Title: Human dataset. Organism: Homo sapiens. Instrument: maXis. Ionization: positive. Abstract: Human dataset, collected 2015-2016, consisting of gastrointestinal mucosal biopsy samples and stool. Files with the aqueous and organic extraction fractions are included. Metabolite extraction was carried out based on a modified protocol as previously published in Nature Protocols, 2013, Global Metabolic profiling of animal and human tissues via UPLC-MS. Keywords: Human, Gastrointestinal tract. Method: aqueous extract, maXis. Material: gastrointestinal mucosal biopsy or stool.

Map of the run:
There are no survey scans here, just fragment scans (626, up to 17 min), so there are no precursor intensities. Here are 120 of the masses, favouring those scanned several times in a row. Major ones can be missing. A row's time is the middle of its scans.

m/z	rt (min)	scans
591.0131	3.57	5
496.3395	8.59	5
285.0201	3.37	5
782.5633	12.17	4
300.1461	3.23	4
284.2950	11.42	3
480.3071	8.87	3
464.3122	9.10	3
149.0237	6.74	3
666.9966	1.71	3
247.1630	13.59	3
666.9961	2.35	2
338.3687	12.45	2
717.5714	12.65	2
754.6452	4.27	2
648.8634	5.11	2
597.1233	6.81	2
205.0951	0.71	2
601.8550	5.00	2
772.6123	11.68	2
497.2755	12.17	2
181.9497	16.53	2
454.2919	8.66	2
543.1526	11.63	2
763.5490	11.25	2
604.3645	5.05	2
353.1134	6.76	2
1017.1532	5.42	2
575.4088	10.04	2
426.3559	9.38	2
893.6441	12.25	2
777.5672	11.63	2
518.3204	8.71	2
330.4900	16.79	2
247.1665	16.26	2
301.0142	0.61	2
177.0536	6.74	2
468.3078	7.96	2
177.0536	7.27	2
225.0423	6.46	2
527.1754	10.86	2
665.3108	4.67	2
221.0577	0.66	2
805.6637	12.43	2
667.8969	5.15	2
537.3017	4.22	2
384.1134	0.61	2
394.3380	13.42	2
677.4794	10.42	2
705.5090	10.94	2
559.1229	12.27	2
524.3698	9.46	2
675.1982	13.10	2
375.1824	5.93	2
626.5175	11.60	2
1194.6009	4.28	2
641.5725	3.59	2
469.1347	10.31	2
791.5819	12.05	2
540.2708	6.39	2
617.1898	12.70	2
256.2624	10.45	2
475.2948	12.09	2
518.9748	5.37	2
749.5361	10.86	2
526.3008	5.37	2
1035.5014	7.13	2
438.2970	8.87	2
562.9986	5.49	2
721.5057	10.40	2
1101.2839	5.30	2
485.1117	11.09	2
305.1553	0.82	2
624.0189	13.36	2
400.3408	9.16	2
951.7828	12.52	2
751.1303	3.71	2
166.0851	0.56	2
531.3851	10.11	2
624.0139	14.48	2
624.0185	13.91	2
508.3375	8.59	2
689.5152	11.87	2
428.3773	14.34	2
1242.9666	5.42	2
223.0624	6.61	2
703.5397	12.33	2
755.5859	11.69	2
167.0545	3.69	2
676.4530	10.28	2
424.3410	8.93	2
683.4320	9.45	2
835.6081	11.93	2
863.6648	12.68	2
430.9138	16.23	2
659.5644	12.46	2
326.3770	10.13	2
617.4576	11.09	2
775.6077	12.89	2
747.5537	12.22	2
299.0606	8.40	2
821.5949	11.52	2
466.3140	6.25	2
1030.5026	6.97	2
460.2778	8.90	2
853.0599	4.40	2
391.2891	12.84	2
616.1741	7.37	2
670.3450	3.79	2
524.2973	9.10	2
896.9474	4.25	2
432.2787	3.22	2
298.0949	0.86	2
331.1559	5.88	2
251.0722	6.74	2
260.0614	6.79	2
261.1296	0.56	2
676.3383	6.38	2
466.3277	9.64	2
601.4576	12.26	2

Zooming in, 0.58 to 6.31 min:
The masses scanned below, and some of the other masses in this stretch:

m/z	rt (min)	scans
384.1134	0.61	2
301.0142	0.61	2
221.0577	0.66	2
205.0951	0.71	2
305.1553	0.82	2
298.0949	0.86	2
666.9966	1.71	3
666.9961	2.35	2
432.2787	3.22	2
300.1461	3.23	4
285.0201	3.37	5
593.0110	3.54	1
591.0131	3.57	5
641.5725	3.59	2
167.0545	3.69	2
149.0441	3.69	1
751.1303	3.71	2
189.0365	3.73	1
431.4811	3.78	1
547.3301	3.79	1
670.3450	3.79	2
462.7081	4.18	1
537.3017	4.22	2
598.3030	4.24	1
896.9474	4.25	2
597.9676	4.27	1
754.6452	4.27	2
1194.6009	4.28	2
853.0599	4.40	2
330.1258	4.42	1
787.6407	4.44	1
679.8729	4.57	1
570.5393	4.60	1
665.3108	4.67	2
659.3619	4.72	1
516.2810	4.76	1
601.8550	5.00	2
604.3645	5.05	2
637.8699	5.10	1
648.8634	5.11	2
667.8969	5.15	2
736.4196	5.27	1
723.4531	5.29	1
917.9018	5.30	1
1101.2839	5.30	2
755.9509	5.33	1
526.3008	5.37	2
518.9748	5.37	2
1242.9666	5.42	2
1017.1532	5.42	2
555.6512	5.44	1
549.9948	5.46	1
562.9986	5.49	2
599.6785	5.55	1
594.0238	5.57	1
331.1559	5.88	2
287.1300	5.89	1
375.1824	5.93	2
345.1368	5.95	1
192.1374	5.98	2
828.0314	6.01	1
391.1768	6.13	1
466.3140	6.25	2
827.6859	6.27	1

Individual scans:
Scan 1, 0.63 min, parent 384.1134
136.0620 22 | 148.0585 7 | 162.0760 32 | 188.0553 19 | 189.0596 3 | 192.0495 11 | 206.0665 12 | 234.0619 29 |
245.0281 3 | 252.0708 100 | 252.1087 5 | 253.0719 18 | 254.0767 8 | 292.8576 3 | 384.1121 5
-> Tentative: S-N6-succinyladenosine (C14H17N5O8, [M+H]+), C(CC(=O)O)(Nc1ncnc2c1ncn2C1OC(CO)C(O)C1O)C(=O)O, or a close isomer. Compound class: Purine nucleosides.
Fragment ions: 136.0620 C5H6N5+; 384.1121 C14H18N5O8+ (precursor)

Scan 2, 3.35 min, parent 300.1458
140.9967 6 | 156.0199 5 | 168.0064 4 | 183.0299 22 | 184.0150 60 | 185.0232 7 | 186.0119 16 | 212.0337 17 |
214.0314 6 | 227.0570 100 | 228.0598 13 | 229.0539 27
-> Metoclopramide, C14H22ClN3O2, [M+H]+, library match (level 2). SMILES N(CC)(CC)CCNC(=O)c1cc(Cl)c(N)cc1OC. Compound class: Benzenoids / Benzene and substituted derivatives.
Fragment ions: 183.0299 C8H8ClN2O+ loss of C6H15NO; 184.0150 C8H7ClNO2+ (*C(=O)c1cc(Cl)c(N)cc1OC); 227.0570 C10H12ClN2O2+ (*CCNC(=O)c1cc(Cl)c(N)cc1OC)

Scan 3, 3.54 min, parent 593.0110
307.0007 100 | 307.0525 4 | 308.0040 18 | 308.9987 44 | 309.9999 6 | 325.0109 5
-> Tentative composition C20H18Cl2N8NaO4S2+. The selected precursor is its M+2 isotope peak. Confidence 0.56.

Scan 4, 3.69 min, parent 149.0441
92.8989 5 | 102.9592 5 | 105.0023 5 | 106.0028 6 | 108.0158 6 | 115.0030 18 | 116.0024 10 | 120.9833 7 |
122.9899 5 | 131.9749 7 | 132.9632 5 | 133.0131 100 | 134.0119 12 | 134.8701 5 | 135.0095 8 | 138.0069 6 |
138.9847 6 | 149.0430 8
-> Tentative composition C5H9O5+. Confidence 0.86.
Fragment ions: 115.0030 C4H3O4+; 133.0131 C4H5O5+ loss of CH4; 149.0430 C5H9O5+ (precursor)

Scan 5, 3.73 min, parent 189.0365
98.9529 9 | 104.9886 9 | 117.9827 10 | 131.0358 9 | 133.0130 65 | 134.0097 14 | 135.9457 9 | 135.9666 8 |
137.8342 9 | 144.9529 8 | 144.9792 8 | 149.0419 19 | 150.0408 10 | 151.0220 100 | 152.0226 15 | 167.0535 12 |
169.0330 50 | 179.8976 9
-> Tentative composition C5H10NaO6+. This ion alone may not settle the call. Confidence 0.84.
Fragment ions: 133.0130 C4H5O5+; 151.0220 C4H7O6+ loss of CH3Na

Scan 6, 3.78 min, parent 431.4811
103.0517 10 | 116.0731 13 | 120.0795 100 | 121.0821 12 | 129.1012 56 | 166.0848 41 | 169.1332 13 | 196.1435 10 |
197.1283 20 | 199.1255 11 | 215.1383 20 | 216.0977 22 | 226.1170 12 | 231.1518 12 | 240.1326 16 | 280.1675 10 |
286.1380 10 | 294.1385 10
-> No annotation.

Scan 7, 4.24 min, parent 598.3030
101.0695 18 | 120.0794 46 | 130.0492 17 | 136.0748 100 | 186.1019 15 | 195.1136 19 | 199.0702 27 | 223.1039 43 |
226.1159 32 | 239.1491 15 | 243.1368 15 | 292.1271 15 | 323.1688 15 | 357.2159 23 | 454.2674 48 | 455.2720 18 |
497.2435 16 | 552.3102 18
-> Low-mass fragments fit 101.0695 C4H9N2O+.

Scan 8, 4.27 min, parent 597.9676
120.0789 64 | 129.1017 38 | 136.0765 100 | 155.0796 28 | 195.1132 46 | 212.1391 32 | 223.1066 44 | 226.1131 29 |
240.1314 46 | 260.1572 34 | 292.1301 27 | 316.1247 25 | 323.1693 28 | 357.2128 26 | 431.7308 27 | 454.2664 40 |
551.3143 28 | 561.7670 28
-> Low-mass fragments fit 136.0765 C8H10NO+. Often a marker: 136.0765 (tyrosine immonium); isomers are possible.

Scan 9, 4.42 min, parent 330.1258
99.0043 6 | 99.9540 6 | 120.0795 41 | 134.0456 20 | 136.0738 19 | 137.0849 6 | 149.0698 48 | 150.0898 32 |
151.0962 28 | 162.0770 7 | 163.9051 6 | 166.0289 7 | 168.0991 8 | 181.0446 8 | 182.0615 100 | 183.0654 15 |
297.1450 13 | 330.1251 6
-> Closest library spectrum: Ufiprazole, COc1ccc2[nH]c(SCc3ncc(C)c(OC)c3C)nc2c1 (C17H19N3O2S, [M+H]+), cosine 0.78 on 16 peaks; too weak to name it.

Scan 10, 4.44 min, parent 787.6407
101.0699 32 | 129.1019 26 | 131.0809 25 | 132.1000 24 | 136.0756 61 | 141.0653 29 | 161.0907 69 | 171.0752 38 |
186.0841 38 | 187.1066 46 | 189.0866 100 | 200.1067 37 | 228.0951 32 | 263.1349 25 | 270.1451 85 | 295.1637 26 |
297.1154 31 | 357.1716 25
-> Low-mass fragments fit 161.0907 C6H13N2O3+, 101.0699 C4H9N2O+.

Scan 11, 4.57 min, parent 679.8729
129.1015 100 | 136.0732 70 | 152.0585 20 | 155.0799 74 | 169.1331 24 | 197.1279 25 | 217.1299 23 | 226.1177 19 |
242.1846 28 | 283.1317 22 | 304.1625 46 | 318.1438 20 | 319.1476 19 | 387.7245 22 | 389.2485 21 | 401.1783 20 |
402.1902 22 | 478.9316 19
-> No confident match or formula.

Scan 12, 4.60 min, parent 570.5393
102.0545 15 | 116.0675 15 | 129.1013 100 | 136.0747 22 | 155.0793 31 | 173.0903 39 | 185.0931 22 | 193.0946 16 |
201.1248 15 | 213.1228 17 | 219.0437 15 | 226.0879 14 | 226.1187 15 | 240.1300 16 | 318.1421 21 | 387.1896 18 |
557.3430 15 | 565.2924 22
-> Low-mass fragments fit 102.0545 C4H8NO2+.

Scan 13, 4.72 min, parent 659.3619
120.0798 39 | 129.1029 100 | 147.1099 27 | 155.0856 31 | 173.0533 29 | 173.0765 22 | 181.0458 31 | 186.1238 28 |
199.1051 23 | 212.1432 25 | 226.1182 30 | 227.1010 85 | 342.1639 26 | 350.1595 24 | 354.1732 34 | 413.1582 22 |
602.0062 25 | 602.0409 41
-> Low-mass fragments fit 155.0856 C12H11+, 129.1029 C6H13N2O+.

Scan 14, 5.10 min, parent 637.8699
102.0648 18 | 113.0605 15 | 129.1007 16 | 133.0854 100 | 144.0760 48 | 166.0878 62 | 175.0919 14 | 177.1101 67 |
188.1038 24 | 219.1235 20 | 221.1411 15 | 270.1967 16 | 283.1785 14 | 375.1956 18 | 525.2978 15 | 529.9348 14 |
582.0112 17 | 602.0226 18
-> Low-mass fragments fit 113.0605 C6H9O2+, 102.0648 C3H8N3O+.

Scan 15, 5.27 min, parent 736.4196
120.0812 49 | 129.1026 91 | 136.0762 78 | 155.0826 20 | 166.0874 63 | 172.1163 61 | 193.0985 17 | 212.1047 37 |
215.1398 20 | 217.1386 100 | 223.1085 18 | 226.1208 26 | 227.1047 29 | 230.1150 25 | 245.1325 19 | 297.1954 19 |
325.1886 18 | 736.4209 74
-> Low-mass fragments fit 136.0762 C8H10NO+, 120.0812 C8H10N+. Often a marker: 136.0762 (tyrosine immonium), 120.0812 (phenylalanine immonium); isomers are possible.

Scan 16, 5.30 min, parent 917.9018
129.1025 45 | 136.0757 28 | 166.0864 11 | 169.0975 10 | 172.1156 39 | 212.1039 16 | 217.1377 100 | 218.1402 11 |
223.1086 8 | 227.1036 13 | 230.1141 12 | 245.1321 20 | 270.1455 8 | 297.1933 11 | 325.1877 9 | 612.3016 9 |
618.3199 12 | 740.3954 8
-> Unknown.

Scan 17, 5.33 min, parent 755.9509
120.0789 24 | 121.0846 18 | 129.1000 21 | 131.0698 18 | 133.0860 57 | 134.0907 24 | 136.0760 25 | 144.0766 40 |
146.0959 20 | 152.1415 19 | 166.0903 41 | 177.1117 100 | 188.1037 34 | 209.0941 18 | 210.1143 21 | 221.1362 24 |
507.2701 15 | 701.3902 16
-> Low-mass fragments fit 146.0959 C10H12N+, 121.0846 C5H13O3+.

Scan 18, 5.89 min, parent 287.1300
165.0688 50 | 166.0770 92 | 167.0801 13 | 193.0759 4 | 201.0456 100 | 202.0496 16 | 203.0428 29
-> [M+H]+ of C17H19ClN2, probably 1-[(4-Chlorophenyl)phenylmethyl]piperazine, Clc1ccc(C(c2ccccc2)N2CCNCC2)cc1. Confidence 0.86. Likely class: Benzene and substituted derivatives.
Fragment ions: 165.0688 C13H9+ loss of C4H11ClN2; 193.0759 C12H14Cl+ loss of C5H6N2; 201.0456 C13H10Cl+ (*C(c1ccccc1)c1ccc(Cl)cc1)
Chance of each structure for C17H19ClN2 [M+H]+: 1-[(4-Chlorophenyl)phenylmethyl]piperazine, Clc1ccc(C(c2ccccc2)N2CCNCC2)cc1, p=0.86; something else, p=0.14

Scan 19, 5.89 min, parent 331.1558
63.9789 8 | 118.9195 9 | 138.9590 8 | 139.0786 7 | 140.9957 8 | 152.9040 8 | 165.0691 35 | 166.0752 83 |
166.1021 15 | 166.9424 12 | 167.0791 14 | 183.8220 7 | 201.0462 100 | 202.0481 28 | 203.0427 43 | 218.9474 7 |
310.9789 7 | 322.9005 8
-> [M+H]+ of C19H23ClN2O; a weak lead is 2-[4-[(4-chlorophenyl)-phenylmethyl]piperazin-1-yl]ethanol, OCCN1CCN(C(c2ccccc2)c2ccc(Cl)cc2)CC1 or something close to it. Much of the strong signal is not assigned to this ion.

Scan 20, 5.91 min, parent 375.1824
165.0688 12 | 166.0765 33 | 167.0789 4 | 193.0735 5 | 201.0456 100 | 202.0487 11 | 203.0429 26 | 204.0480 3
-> Putatively Hydroxyzine (C21H27ClN2O2, [M+H]+): OCCOCCN1CCN(C(c2ccccc2)c2ccc(Cl)cc2)CC1. Class: Benzenoids / Benzene and substituted derivatives.
Fragment ions: 165.0688 C13H9+; 193.0735 C7H14ClN2O2+ loss of C14H14

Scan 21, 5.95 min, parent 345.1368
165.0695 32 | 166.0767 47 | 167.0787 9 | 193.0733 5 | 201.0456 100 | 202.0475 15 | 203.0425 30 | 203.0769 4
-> [M+H]+ of C19H21ClN2O2, probably De(carboxymethoxy) cetirizine acetic acid, O=C(O)CN1CCN(C(c2ccccc2)c2ccc(Cl)cc2)CC1. Confidence 0.77. Likely class: Benzene and substituted derivatives.
Fragment ions: 165.0695 C13H9+ loss of C6H13ClN2O2; 193.0733 C7H14ClN2O2+ loss of C12H8; 201.0456 C13H10Cl+ (*C(c1ccccc1)c1ccc(Cl)cc1)
Chance of each structure for C19H21ClN2O2 [M+H]+: De(carboxymethoxy) cetirizine acetic acid, O=C(O)CN1CCN(C(c2ccccc2)c2ccc(Cl)cc2)CC1, p=0.77; something else, p=0.23

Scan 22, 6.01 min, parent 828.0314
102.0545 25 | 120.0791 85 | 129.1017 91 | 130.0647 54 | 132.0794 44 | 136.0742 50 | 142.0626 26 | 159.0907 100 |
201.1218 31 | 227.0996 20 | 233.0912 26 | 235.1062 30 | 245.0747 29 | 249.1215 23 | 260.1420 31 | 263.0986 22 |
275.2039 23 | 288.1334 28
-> Low-mass fragments fit 130.0647 C9H8N+, 102.0545 C4H8NO2+. Often a marker: 130.0647 (indole methylene); isomers are possible.

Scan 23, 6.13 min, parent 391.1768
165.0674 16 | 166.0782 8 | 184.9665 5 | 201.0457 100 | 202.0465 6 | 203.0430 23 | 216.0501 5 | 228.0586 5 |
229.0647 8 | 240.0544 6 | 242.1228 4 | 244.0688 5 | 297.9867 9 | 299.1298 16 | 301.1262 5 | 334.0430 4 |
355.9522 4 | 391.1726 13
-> Likely formula C21H27ClN2O3 ([M+H]+, ion C21H28ClN2O3+). Confidence 0.97. Likely class: Benzene and substituted derivatives.
Fragment ions: 165.0674 C7H14ClO2+; 203.0430 C10H7N2O3+ loss of C11H21Cl; 228.0586 C14H11ClN+ loss of C7H17NO3; 299.1298 C18H20ClN2+ loss of C3H8O3; 391.1726 C21H28ClN2O3+ (precursor)

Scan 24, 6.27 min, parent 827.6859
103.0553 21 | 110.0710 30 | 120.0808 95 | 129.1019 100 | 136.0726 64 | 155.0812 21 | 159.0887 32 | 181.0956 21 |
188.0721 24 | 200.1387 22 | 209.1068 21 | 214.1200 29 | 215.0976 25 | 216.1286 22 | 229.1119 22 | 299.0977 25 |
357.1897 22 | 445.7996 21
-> Low-mass fragments fit 120.0808 C8H10N+. Often a marker: 120.0808 (phenylalanine immonium); isomers are possible.

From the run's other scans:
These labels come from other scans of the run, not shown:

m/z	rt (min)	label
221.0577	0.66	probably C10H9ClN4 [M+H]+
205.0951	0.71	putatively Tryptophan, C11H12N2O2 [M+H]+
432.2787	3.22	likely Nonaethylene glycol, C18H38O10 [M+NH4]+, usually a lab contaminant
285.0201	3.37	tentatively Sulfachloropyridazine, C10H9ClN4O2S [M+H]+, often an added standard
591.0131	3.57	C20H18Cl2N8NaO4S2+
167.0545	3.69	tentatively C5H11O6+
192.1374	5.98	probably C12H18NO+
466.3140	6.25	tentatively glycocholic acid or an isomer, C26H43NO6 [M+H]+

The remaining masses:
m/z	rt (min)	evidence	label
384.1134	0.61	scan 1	tentatively S-N6-succinyladenosine or an isomer, C14H17N5O8 [M+H]+
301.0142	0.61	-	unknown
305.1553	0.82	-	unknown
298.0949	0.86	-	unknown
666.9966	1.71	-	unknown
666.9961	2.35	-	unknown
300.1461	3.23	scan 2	putatively Metoclopramide, C14H22ClN3O2 [M+H]+
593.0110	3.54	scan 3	perhaps an isotope peak of C20H18Cl2N8NaO4S2+
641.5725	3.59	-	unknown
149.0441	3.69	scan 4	tentatively C5H9O5+
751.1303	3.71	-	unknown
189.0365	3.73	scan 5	tentatively C5H10NaO6+
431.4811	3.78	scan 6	unknown
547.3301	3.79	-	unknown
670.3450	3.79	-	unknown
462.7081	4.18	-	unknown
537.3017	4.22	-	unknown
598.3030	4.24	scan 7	unknown
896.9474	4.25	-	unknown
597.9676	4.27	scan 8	unknown
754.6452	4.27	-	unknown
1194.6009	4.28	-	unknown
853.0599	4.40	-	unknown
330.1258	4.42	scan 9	unknown
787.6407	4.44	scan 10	unknown
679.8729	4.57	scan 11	unknown
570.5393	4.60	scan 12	unknown
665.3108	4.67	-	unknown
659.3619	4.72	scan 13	unknown
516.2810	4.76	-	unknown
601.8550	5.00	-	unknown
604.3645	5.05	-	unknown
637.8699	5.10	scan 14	unknown
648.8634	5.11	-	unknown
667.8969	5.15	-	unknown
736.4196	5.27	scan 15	unknown
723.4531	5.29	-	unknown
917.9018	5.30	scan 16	unknown
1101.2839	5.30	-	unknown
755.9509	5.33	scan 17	unknown
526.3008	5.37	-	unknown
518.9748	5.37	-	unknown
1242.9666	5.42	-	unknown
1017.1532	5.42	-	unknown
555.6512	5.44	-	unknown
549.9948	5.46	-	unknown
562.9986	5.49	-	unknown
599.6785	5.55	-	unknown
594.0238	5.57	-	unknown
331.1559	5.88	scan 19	tentatively 2-[4-[(4-chlorophenyl)-phenylmethyl]piperazin-1-yl]ethanol or an isomer, C19H23ClN2O [M+H]+ (the spectrum may be mixed)
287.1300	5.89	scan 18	likely 1-[(4-Chlorophenyl)phenylmethyl]piperazine, C17H19ClN2 [M+H]+
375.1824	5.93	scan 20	putatively Hydroxyzine, C21H27ClN2O2 [M+H]+
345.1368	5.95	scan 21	likely De(carboxymethoxy) cetirizine acetic acid, C19H21ClN2O2 [M+H]+
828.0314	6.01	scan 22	unknown
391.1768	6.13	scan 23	probably C21H27ClN2O3 [M+H]+
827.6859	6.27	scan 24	unknown